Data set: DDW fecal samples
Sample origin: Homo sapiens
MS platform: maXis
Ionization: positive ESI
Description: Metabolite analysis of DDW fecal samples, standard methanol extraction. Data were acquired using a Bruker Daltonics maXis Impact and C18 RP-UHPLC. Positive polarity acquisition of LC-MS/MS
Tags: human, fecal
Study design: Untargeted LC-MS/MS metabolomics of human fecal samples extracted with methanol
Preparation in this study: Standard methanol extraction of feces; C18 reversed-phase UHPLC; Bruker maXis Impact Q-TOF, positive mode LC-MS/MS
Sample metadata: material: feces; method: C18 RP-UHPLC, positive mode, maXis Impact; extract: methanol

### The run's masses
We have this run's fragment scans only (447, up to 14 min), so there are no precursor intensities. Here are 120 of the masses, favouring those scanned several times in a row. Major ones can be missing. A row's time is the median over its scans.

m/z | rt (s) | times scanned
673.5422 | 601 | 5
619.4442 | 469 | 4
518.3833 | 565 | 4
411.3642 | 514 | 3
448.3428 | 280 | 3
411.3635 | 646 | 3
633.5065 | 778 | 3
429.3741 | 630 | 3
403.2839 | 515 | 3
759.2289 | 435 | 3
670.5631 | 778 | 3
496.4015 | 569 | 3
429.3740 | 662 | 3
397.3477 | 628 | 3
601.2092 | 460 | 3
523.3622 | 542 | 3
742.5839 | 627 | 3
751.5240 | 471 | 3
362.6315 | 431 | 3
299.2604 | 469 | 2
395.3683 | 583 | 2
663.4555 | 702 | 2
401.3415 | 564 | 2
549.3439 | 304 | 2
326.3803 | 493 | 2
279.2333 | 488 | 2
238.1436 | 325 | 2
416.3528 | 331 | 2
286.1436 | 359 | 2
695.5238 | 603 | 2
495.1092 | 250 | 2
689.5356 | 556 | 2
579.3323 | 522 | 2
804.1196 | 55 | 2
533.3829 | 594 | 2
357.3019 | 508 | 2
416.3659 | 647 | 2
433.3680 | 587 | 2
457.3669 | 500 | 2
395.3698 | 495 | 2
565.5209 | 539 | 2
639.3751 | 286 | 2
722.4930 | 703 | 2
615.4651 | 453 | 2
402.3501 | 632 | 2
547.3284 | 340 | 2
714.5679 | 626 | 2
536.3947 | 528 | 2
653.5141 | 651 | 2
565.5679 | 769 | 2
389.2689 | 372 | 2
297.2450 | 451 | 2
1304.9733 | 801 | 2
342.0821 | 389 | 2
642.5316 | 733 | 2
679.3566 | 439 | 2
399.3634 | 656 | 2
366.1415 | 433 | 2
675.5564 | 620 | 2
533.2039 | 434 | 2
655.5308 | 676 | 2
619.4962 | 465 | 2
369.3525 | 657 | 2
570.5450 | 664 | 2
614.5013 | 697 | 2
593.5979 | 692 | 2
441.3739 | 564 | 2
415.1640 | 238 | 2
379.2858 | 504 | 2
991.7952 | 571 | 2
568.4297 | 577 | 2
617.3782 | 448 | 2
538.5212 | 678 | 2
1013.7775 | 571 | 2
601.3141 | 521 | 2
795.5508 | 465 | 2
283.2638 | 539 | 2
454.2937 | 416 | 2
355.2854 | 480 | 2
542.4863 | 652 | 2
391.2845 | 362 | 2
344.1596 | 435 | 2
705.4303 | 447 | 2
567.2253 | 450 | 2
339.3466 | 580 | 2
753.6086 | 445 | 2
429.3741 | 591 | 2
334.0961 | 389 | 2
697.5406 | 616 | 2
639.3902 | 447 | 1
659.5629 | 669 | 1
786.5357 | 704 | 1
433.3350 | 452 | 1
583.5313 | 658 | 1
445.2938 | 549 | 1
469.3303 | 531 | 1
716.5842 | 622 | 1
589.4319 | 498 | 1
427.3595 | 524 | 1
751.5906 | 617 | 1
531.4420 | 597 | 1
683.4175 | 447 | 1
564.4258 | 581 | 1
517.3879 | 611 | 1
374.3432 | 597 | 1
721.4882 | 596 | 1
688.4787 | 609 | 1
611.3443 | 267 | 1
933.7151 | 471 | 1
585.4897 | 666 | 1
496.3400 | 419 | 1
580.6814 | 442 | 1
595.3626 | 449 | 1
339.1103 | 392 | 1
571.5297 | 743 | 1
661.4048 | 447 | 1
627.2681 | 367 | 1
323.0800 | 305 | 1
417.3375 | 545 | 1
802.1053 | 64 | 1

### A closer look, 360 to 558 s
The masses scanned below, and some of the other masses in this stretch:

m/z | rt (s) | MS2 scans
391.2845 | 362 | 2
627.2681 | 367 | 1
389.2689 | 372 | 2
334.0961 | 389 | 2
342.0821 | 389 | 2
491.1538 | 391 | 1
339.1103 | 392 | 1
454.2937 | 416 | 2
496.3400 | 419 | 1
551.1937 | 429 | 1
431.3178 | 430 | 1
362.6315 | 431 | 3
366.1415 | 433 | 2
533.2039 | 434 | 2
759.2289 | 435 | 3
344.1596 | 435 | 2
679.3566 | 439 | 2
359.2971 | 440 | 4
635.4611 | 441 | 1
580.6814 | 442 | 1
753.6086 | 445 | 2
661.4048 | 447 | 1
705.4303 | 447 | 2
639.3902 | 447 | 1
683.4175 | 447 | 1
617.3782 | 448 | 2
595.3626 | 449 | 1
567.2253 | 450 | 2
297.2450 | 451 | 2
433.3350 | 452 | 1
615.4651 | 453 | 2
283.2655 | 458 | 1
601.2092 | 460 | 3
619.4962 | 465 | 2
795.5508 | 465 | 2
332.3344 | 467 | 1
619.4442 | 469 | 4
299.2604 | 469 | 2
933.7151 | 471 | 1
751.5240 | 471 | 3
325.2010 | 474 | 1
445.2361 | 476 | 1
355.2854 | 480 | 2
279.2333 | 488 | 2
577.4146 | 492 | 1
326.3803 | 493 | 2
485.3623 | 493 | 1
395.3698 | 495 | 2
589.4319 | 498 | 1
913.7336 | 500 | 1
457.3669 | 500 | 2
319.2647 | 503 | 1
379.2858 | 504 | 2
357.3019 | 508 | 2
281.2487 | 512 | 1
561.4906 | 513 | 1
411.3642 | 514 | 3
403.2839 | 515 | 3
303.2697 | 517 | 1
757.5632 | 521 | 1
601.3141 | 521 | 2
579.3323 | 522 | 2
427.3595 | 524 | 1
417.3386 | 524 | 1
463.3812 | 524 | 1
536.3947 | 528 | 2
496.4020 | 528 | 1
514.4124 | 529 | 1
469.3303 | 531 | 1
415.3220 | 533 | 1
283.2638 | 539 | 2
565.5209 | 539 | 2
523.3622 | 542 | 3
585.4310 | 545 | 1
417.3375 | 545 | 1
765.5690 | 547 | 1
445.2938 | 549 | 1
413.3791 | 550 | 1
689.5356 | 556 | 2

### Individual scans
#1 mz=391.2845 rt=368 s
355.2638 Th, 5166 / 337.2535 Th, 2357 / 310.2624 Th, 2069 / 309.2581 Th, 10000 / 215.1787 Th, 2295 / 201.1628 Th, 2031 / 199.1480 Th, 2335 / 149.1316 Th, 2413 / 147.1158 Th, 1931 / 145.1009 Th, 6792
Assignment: Level 2: 12-Ketolithocholic acid | C24H38O4 | [M+H]+ | CC(CCC(=O)O)C1CCC2C3CCC4CC(O)CCC4(C)C3CC(=O)C12C. Class: Steroids and steroid derivatives.

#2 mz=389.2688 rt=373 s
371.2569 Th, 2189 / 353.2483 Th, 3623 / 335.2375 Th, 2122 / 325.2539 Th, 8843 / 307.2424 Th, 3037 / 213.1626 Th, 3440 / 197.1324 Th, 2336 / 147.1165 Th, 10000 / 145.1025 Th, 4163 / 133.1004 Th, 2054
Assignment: Fragments: 325.2539 C23H33O+, 147.1165 C11H15+, 145.1025 C11H13+. The ion is C24H37O4+. Likely class: Steroids and steroid derivatives.

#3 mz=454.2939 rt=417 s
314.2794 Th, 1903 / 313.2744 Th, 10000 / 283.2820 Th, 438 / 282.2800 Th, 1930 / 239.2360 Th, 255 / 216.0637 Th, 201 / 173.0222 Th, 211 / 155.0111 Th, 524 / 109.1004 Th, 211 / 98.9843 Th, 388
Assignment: Fragment formulas: 313.2744 C19H37O3+, 282.2800 C18H36NO+. Lipid: LPE 16:0 (C21H44NO7P, [M+H]+).

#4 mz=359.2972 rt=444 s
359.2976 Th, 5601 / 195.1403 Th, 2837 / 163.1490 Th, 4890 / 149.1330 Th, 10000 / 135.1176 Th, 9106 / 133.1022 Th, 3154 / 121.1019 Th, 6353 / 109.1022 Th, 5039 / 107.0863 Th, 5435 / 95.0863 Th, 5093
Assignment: Assigned ions: 149.1330 C11H17+, 135.1176 C10H15+, 121.1019 C9H13+, 107.0863 C8H11+. The ion is C24H39O2+. Likely class: Steroids and steroid derivatives.

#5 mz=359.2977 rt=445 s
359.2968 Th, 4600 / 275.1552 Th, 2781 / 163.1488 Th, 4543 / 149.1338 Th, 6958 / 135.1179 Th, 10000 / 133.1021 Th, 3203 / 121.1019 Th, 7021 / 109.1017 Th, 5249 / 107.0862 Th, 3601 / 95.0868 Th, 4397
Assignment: Peaks explained: 149.1338 C11H17+, 135.1179 C10H15+, 121.1019 C9H13+. The ion is C24H39O2+. Likely class: Steroids and steroid derivatives.

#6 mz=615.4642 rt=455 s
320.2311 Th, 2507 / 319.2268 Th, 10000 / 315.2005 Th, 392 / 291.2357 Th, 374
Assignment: The ion is C36H64NaO6+. Likely class: Fatty Acyls.

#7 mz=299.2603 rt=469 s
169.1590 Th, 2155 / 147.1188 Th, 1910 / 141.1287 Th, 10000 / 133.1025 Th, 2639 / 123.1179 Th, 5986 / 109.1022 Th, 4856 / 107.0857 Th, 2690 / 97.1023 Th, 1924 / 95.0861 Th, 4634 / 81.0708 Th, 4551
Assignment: [M+H]+ of C18H34O3; best candidate, uncertain: 10-Oxooctadecanoic acid, CCCCCCCCC(=O)CCCCCCCCC(=O)O. Likely class: Fatty Acyls.
Structure candidates for C18H34O3 [M+H]+, most likely first:
- 10-Oxooctadecanoic acid, CCCCCCCCC(=O)CCCCCCCCC(=O)O 65%
- none of these 35%

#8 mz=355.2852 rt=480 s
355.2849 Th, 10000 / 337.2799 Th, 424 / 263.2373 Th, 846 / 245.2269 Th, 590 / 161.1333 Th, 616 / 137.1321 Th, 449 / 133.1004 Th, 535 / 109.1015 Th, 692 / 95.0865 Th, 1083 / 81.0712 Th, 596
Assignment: Assigned ions: 263.2373 C18H31O+, 109.1015 C8H13+, 95.0865 C7H11+. C21H39O4+; most likely C21H38O4 as [M+H]+. No structure assigned.

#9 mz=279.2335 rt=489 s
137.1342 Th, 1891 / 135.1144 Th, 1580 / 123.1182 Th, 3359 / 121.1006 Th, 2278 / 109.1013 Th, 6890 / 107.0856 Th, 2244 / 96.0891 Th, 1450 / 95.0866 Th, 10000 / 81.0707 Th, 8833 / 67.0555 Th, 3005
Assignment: Probably FA 18:3, C18H30O2, as [M+H]+.

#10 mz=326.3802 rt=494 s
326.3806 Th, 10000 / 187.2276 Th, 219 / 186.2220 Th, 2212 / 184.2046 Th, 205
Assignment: [M]+ of C22H48N: Didecyl-dimethylammonium, CCCCCCCCCC[N+](C)(C)CCCCCCCCCC, or an isomer much like it. Likely class: Organonitrogen compounds.

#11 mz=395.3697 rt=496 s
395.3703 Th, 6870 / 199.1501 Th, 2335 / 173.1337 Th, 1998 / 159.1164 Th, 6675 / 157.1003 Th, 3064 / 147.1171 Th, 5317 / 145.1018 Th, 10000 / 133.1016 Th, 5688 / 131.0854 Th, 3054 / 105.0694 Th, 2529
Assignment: Peaks explained: 159.1164 C12H15+, 157.1003 C12H13+, 147.1171 C11H15+, 145.1018 C11H13+, 133.1016 C10H13+, 131.0854 C10H11+. C29H47+; most likely C29H50O2 as [M+H-2H2O]+. No structure assigned. Likely class: Steroids and steroid derivatives.
Structure candidates for C29H50O2 [M+H-2H2O]+, most likely first:
- Ikshusterol, CCC(CCC(C)C1CCC2C3C(O)C=C4CC(O)CCC4(C)C3CCC12C)C(C)C 10%
- none of these 90%

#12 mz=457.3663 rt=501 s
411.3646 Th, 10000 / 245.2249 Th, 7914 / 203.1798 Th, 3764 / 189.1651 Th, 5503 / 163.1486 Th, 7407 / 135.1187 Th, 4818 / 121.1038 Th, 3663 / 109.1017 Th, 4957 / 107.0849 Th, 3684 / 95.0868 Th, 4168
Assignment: C30H49O3+; most likely C30H48O3 as [M+H]+. No structure assigned. Likely class: Prenol lipids.

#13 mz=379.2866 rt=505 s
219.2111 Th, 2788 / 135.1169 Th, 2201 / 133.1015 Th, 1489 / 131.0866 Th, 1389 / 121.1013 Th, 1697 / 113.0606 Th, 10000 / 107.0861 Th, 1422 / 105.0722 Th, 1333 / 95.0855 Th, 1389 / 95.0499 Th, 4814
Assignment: Fragments: 219.2111 C16H27+, 135.1169 C10H15+, 133.1015 C10H13+, 121.1013 C9H13+, 113.0606 C6H9O2+, 95.0499 C6H7O+. Ion formula probably C23H39O4+.
Structure candidates for C23H38O4 [M+H]+, most likely first:
- Persenone A, CCCCCC=CCC=CCCCCCC=CC(=O)CC(O)COC(C)=O 49%
- none of these 51%

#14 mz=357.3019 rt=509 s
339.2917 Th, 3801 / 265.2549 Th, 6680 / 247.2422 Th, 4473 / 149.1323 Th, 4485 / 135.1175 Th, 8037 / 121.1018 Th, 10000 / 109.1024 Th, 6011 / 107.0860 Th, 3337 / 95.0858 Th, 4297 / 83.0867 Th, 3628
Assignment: [M+H]+ of MG 18:1, C21H40O4; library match, given at the level the spectrum supports. Compound class: monoacylglycerol.

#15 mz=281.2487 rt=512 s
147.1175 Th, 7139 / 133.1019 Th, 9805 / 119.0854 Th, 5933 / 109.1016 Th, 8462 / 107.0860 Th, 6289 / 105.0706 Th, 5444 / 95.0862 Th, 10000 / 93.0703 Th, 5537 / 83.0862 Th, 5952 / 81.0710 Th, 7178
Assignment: The ion is C18H33O2+. Likely class: Fatty Acyls.

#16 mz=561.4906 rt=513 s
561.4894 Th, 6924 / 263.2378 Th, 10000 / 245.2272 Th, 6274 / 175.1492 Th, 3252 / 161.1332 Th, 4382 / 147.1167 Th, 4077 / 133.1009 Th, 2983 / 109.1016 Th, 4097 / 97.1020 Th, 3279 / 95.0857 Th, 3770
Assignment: The ion is C36H65O4+. Likely class: Fatty Acyls.

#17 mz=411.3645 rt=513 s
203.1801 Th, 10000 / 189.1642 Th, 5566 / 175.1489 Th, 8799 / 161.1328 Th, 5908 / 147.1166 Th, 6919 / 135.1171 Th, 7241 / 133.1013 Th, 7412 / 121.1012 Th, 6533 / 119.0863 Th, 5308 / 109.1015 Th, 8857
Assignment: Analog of Soyaspongenol C (CC1(C)C=CC2(C)CCC3(C)C(=CCC4C5(C)CCC(O)C(C)(CO)C5CCC43C)C2C1); mass difference -30.0106, -CH2O. That gives C29H46O ([M+H]+). The scaffold is a hypothesis.

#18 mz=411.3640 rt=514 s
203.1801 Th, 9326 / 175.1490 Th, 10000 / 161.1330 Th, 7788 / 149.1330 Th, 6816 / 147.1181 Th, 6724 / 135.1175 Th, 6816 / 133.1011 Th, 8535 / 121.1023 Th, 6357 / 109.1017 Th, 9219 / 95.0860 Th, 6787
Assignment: Assigned ions: 203.1801 C15H23+, 175.1490 C13H19+, 109.1017 C8H13+. C29H47O+; most likely C29H46O as [M+H]+. No structure assigned. Likely class: Prenol lipids.
Structure candidates for C29H46O [M+H]+, most likely first:
- CC1(C)CCC2CCC3(C)C(=CCC4C5(C)CCC(=O)C(C)(C)C5CCC43C)C2C1 29%
- CC1CCC2(C)CCC3(C)C(=CCC4C5(C)CCC(=O)C(C)C5CCC43C)C2C1C 3%
- none of these 68%

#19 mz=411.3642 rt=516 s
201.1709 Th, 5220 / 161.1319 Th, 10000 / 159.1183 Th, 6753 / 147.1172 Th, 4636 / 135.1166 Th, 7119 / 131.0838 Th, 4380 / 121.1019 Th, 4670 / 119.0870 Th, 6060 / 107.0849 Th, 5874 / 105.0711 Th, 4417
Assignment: Fragment formulas: 161.1319 C12H17+, 159.1183 C12H15+, 135.1166 C10H15+, 119.0870 C9H11+. The ion is C29H47O+. Likely class: Steroids and steroid derivatives.
Structure candidates, most likely first:
- Stigmasta-7,22E,25-trien-3beta-ol, C=C(C)C(C=CC(C)C1CCC2C3=CCC4CC(O)CCC4(C)C3CCC21C)CC as [M+H]+ 9%
- 24-hydroperoxy-24-vinyl-cholest-5-en-3beta-ol, C=CC(CCC(C)C1CCC2C3CCC4CC(O)CCC4(C)C3CCC12C)(OO)C(C)C as [M+H-2H2O]+ 3%
- none of these 88%

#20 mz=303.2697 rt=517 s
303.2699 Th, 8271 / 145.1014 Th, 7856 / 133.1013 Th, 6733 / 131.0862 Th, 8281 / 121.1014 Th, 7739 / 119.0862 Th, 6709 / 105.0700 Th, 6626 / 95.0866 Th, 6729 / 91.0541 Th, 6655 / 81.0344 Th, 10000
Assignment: The ion is C21H35O+.

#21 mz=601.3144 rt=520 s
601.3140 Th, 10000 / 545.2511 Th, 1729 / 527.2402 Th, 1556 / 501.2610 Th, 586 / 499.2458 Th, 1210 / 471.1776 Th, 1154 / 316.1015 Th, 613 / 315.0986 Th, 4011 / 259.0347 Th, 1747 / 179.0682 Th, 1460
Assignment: Losses from the precursor: C4H8 to 545.2511. Fragment formulas: 545.2511 C24H43NaO10P+, 527.2402 C24H41NaO9P+, 179.0682 C8H12NaO3+. C28H51NaO10P+; most likely C28H51O10P as [M+Na]+. No structure assigned.

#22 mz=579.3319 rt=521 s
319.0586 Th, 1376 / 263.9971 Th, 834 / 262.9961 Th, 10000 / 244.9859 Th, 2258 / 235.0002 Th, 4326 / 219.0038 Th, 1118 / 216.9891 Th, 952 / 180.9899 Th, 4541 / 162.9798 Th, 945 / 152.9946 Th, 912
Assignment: Elutes with scan 21, and together they fit one molecule, C28H51O10P, as [M+Na]+ there and [M+H]+ here. So this ion is probably C28H52O10P+.

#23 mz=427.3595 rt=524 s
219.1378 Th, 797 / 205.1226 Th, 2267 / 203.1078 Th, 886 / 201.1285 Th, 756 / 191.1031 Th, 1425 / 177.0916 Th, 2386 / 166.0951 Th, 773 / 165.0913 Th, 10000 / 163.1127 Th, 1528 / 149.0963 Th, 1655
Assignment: The ion is C29H47O2+. Likely class: Prenol lipids.
Structure candidates for C29H46O2 [M+H]+, most likely first:
- CC(C)=CCCC(C)=CCCC(C)CCCC1(C)CCc2c(C)c(O)c(C)c(C)c2O1 48%
- none of these 52%

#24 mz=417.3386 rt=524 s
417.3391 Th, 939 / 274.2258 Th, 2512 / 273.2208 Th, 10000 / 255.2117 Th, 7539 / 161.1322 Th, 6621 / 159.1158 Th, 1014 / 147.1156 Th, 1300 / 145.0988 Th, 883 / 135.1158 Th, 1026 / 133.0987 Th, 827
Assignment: Formula C27H44O3, ion [M+H]+. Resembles Tigogenin (C12CCC3(C)C(CC4OC5(CCC(C)CO5)C(C)C43)C1CCC1CC(O)CCC12C) but not peak for peak; possibly an isomer. (Lipids and lipid-like molecules / Prenol lipids)

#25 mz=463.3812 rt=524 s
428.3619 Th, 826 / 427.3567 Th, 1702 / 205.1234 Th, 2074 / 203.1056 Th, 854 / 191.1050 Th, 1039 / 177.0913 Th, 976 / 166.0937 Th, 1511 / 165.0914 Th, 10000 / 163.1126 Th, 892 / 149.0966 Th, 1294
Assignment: C29H51O4+; most likely C29H50O4 as [M+H]+. No structure assigned. Likely class: Prenol lipids.
Structure candidates for C29H50O4 [M+H]+, most likely first:
- Cc1c(C)c2c(c(C)c1O)CCC(C)(CCCC(C)CCCC(C)(O)CCCC(C)(C)O)O2 22%
- Cc1c(C)c2c(c(C)c1O)CCC(C)(CCCC(C)CC(O)CC(C)CCCC(C)(C)O)O2 5%
- CC1=C(C)C(=O)C(CCC(C)(O)CCCC(C)CCCC(C)CCCC(C)CO)=C(C)C1=O 4%
- none of these 69%

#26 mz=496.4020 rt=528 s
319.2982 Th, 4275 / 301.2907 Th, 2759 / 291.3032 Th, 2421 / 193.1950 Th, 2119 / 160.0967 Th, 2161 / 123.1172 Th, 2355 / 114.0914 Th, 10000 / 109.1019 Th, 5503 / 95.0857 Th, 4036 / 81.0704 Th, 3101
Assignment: C29H53NO5, seen as [M+H]+. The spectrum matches Orlistat, CCCCCCCCCCCC(CC1OC(=O)C1CCCCCC)OC(=O)C(CC(C)C)N=CO (MSI level 2). Chain, branch and double-bond positions are not determined. Class: Organic acids and derivatives / Carboxylic acids and derivatives.

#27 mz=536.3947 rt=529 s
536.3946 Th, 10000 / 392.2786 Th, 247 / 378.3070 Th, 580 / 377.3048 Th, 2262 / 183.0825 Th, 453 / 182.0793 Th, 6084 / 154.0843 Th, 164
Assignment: Assigned ions: 392.2786 C21H39NNaO4+, 182.0793 C7H13NNaO3+. C29H55NNaO6+; most likely C29H55NO6 as [M+Na]+. No structure assigned. Likely class: Carboxylic acids and derivatives.
Structure candidates for C29H55NO6 [M+Na]+, most likely first:
- CCCCCCCCCCCC(CC(O)C(CCCCCC)C(=O)O)OC(=O)C(CC(C)C)NC=O 46%
- none of these 54%

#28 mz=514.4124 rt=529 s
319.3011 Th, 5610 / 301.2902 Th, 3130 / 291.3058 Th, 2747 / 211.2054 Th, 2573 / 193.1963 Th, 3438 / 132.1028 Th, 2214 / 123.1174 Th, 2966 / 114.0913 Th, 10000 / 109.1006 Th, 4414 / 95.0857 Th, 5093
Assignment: Comes out with scan 27, and the two masses fit one molecule, C29H55NO6, as [M+Na]+ there and [M+H]+ here. The ion is then C29H56NO6+.

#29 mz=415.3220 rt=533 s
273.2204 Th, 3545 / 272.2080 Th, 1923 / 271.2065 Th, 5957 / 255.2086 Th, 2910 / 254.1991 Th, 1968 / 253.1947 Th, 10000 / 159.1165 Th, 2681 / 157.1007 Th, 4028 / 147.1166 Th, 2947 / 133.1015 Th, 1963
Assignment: Tentative: diosgenin (C27H42O3, [M+H]+), CC1C2C(CC3C4CC=C5CC(O)CCC5(C)C4CCC32C)OC12CCC(C)CO2, or a close isomer. Compound class: Prenol lipids.

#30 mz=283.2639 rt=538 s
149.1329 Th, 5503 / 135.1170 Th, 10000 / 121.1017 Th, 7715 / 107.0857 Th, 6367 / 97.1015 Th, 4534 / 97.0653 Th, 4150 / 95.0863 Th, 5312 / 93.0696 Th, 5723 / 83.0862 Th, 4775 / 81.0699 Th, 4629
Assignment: Peaks explained: 149.1329 C11H17+, 135.1170 C10H15+, 121.1017 C9H13+, 107.0857 C8H11+, 95.0863 C7H11+, 93.0696 C7H9+. C18H35O2+; most likely C18H34O2 as [M+H]+. No structure assigned. Likely class: Fatty Acyls.

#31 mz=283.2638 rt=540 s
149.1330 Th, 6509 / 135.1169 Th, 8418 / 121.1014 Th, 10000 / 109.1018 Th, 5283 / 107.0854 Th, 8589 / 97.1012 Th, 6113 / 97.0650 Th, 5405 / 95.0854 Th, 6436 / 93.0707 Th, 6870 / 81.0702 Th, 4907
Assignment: C18H35O2+; most likely C18H34O2 as [M+H]+. No structure assigned. Likely class: Fatty Acyls.

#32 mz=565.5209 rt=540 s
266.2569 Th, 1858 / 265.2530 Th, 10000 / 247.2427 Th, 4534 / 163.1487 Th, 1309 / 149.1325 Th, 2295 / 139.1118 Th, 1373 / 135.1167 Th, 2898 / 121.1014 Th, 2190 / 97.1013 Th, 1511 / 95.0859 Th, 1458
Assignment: Elutes with scan 30, and together they fit one molecule, C18H34O2, as [M+H]+ there and [2M+H]+ here. So this ion is probably C36H69O4+.

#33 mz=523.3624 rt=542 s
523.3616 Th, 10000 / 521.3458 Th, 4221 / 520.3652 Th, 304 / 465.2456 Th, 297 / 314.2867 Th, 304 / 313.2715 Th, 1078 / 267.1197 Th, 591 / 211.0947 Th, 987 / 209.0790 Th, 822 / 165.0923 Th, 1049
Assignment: Ion formula probably C28H52NaO7+.

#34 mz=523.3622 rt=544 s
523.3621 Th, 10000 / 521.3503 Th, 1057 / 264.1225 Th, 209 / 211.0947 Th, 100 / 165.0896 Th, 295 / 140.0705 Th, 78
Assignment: Ion formula probably C28H52NaO7+. A better scan would help confirm this.

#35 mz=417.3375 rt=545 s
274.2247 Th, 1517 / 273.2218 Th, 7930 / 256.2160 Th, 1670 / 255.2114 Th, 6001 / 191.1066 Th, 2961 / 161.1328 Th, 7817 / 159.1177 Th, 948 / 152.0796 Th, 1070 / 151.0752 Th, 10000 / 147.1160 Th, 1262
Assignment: Precursor ion composition C27H45O3+; no structure assigned.

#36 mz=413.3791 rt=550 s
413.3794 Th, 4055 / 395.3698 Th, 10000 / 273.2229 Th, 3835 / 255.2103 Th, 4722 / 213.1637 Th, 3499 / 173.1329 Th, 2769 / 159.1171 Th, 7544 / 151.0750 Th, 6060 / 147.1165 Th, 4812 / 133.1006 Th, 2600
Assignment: The ion is C29H49O+. Likely class: Steroids and steroid derivatives.

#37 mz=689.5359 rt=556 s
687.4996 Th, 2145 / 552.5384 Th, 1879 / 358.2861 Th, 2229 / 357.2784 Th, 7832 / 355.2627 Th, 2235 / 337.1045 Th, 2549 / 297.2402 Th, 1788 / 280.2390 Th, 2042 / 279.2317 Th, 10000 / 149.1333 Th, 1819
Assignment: Small ions: 149.1333 C11H17+. No formula scored well. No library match.

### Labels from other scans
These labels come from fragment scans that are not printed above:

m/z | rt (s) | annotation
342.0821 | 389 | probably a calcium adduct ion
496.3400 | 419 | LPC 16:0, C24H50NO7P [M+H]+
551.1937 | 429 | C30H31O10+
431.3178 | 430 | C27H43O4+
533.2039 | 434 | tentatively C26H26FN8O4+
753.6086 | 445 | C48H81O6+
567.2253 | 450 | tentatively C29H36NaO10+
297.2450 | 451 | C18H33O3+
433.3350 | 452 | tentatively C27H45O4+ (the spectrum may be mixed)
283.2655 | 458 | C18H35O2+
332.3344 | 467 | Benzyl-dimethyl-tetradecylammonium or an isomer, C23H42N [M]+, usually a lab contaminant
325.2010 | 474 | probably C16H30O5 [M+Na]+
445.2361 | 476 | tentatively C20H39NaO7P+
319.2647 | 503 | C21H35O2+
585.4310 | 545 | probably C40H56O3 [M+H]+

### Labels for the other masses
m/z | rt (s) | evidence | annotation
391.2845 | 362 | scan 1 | putatively 12-Ketolithocholic acid, C24H38O4 [M+H]+
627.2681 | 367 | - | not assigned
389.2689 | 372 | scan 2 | C24H37O4+
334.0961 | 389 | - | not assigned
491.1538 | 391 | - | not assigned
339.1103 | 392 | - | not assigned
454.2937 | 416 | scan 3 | LPE 16:0, C21H44NO7P [M+H]+
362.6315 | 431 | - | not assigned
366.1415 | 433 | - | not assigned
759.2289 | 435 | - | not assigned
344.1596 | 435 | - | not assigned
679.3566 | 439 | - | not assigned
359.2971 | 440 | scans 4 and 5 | C24H39O2+
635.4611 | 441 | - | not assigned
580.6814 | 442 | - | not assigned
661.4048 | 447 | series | probably a PEG-type polymer or detergent, in a series with steps of C2H4O
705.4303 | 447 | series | probably a PEG-type polymer or detergent, in a series with steps of C2H4O
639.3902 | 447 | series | probably a PEG-type polymer or detergent, in a series with steps of C2H4O
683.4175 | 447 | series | probably a PEG-type polymer or detergent, in a series with steps of C2H4O
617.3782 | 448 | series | probably a PEG-type polymer or detergent, in a series with steps of C2H4O
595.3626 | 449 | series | probably a PEG-type polymer or detergent, in a series with steps of C2H4O
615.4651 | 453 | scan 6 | C36H64NaO6+
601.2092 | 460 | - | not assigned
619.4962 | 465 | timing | probably [2M+Na]+ of the molecule that gives 299.2604 (tentatively 10-Oxooctadecanoic acid)
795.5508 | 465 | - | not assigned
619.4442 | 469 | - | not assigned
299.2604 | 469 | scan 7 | tentatively 10-Oxooctadecanoic acid, C18H34O3 [M+H]+
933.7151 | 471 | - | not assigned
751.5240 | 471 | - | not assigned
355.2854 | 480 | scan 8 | probably C21H38O4 [M+H]+
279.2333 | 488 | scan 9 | likely FA 18:3, C18H30O2 [M+H]+
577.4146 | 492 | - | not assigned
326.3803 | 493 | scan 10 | Didecyl-dimethylammonium or an isomer, C22H48N [M]+, usually a lab contaminant
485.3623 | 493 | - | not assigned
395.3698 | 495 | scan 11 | probably C29H50O2 [M+H-2H2O]+
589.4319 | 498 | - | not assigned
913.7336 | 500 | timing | probably [2M+H]+ of the molecule that gives 457.3669 (C30H48O3)
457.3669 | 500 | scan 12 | probably C30H48O3 [M+H]+
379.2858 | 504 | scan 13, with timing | tentatively C23H39O4+, though it may just be [M+Na]+ of the molecule that gives 357.3019 (putatively MG 18:1)
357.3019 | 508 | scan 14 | putatively MG 18:1, C21H40O4 [M+H]+
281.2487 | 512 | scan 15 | C18H33O2+
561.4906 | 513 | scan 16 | C36H65O4+
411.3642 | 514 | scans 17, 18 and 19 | probably C29H46O [M+H]+
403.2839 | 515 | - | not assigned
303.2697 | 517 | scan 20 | C21H35O+
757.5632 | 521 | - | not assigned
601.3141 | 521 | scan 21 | probably C28H51O10P [M+Na]+
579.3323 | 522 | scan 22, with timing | probably [M+H]+ of the molecule that gives 601.3141 (C28H51O10P)
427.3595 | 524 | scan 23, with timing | probably [M+H-2H2O]+ of the molecule that gives 463.3812 (C29H50O4)
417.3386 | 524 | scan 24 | tentatively Tigogenin or an isomer, C27H44O3 [M+H]+
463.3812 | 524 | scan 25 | probably C29H50O4 [M+H]+
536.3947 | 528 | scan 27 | probably C29H55NO6 [M+Na]+
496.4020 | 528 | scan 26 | putatively Orlistat or an isomer, C29H53NO5 [M+H]+
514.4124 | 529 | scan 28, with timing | probably [M+H]+ of the molecule that gives 536.3947 (C29H55NO6)
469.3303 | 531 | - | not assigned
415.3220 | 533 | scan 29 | tentatively diosgenin or an isomer, C27H42O3 [M+H]+
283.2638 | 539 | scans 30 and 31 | probably C18H34O2 [M+H]+
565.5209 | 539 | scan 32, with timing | probably [2M+H]+ of the molecule that gives 283.2638 (C18H34O2)
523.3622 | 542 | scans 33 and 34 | tentatively C28H52NaO7+
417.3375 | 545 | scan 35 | C27H45O3+
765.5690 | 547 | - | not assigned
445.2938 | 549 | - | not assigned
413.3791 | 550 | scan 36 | C29H49O+
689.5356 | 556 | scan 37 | not assigned

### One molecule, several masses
- At 469 s, 2 masses probably come from one molecule, tentatively 10-Oxooctadecanoic acid (C18H34O3): 299.2604 [M+H]+ and 619.4962 [2M+Na]+.
- At 500 s, 2 masses probably come from one molecule, C30H48O3: 457.3669 [M+H]+ and 913.7336 [2M+H]+.
- At 521 s, 2 masses probably come from one molecule, C28H51O10P: 601.3141 [M+Na]+ and 579.3323 [M+H]+.
- At 524 s, 2 masses probably come from one molecule, C29H50O4: 463.3812 [M+H]+ and 427.3595 [M+H-2H2O]+.
- At 528 s, 2 masses probably come from one molecule, C29H55NO6: 536.3947 [M+Na]+ and 514.4124 [M+H]+.
- At 539 s, 2 masses probably come from one molecule, C18H34O2: 283.2638 [M+H]+ and 565.5209 [2M+H]+.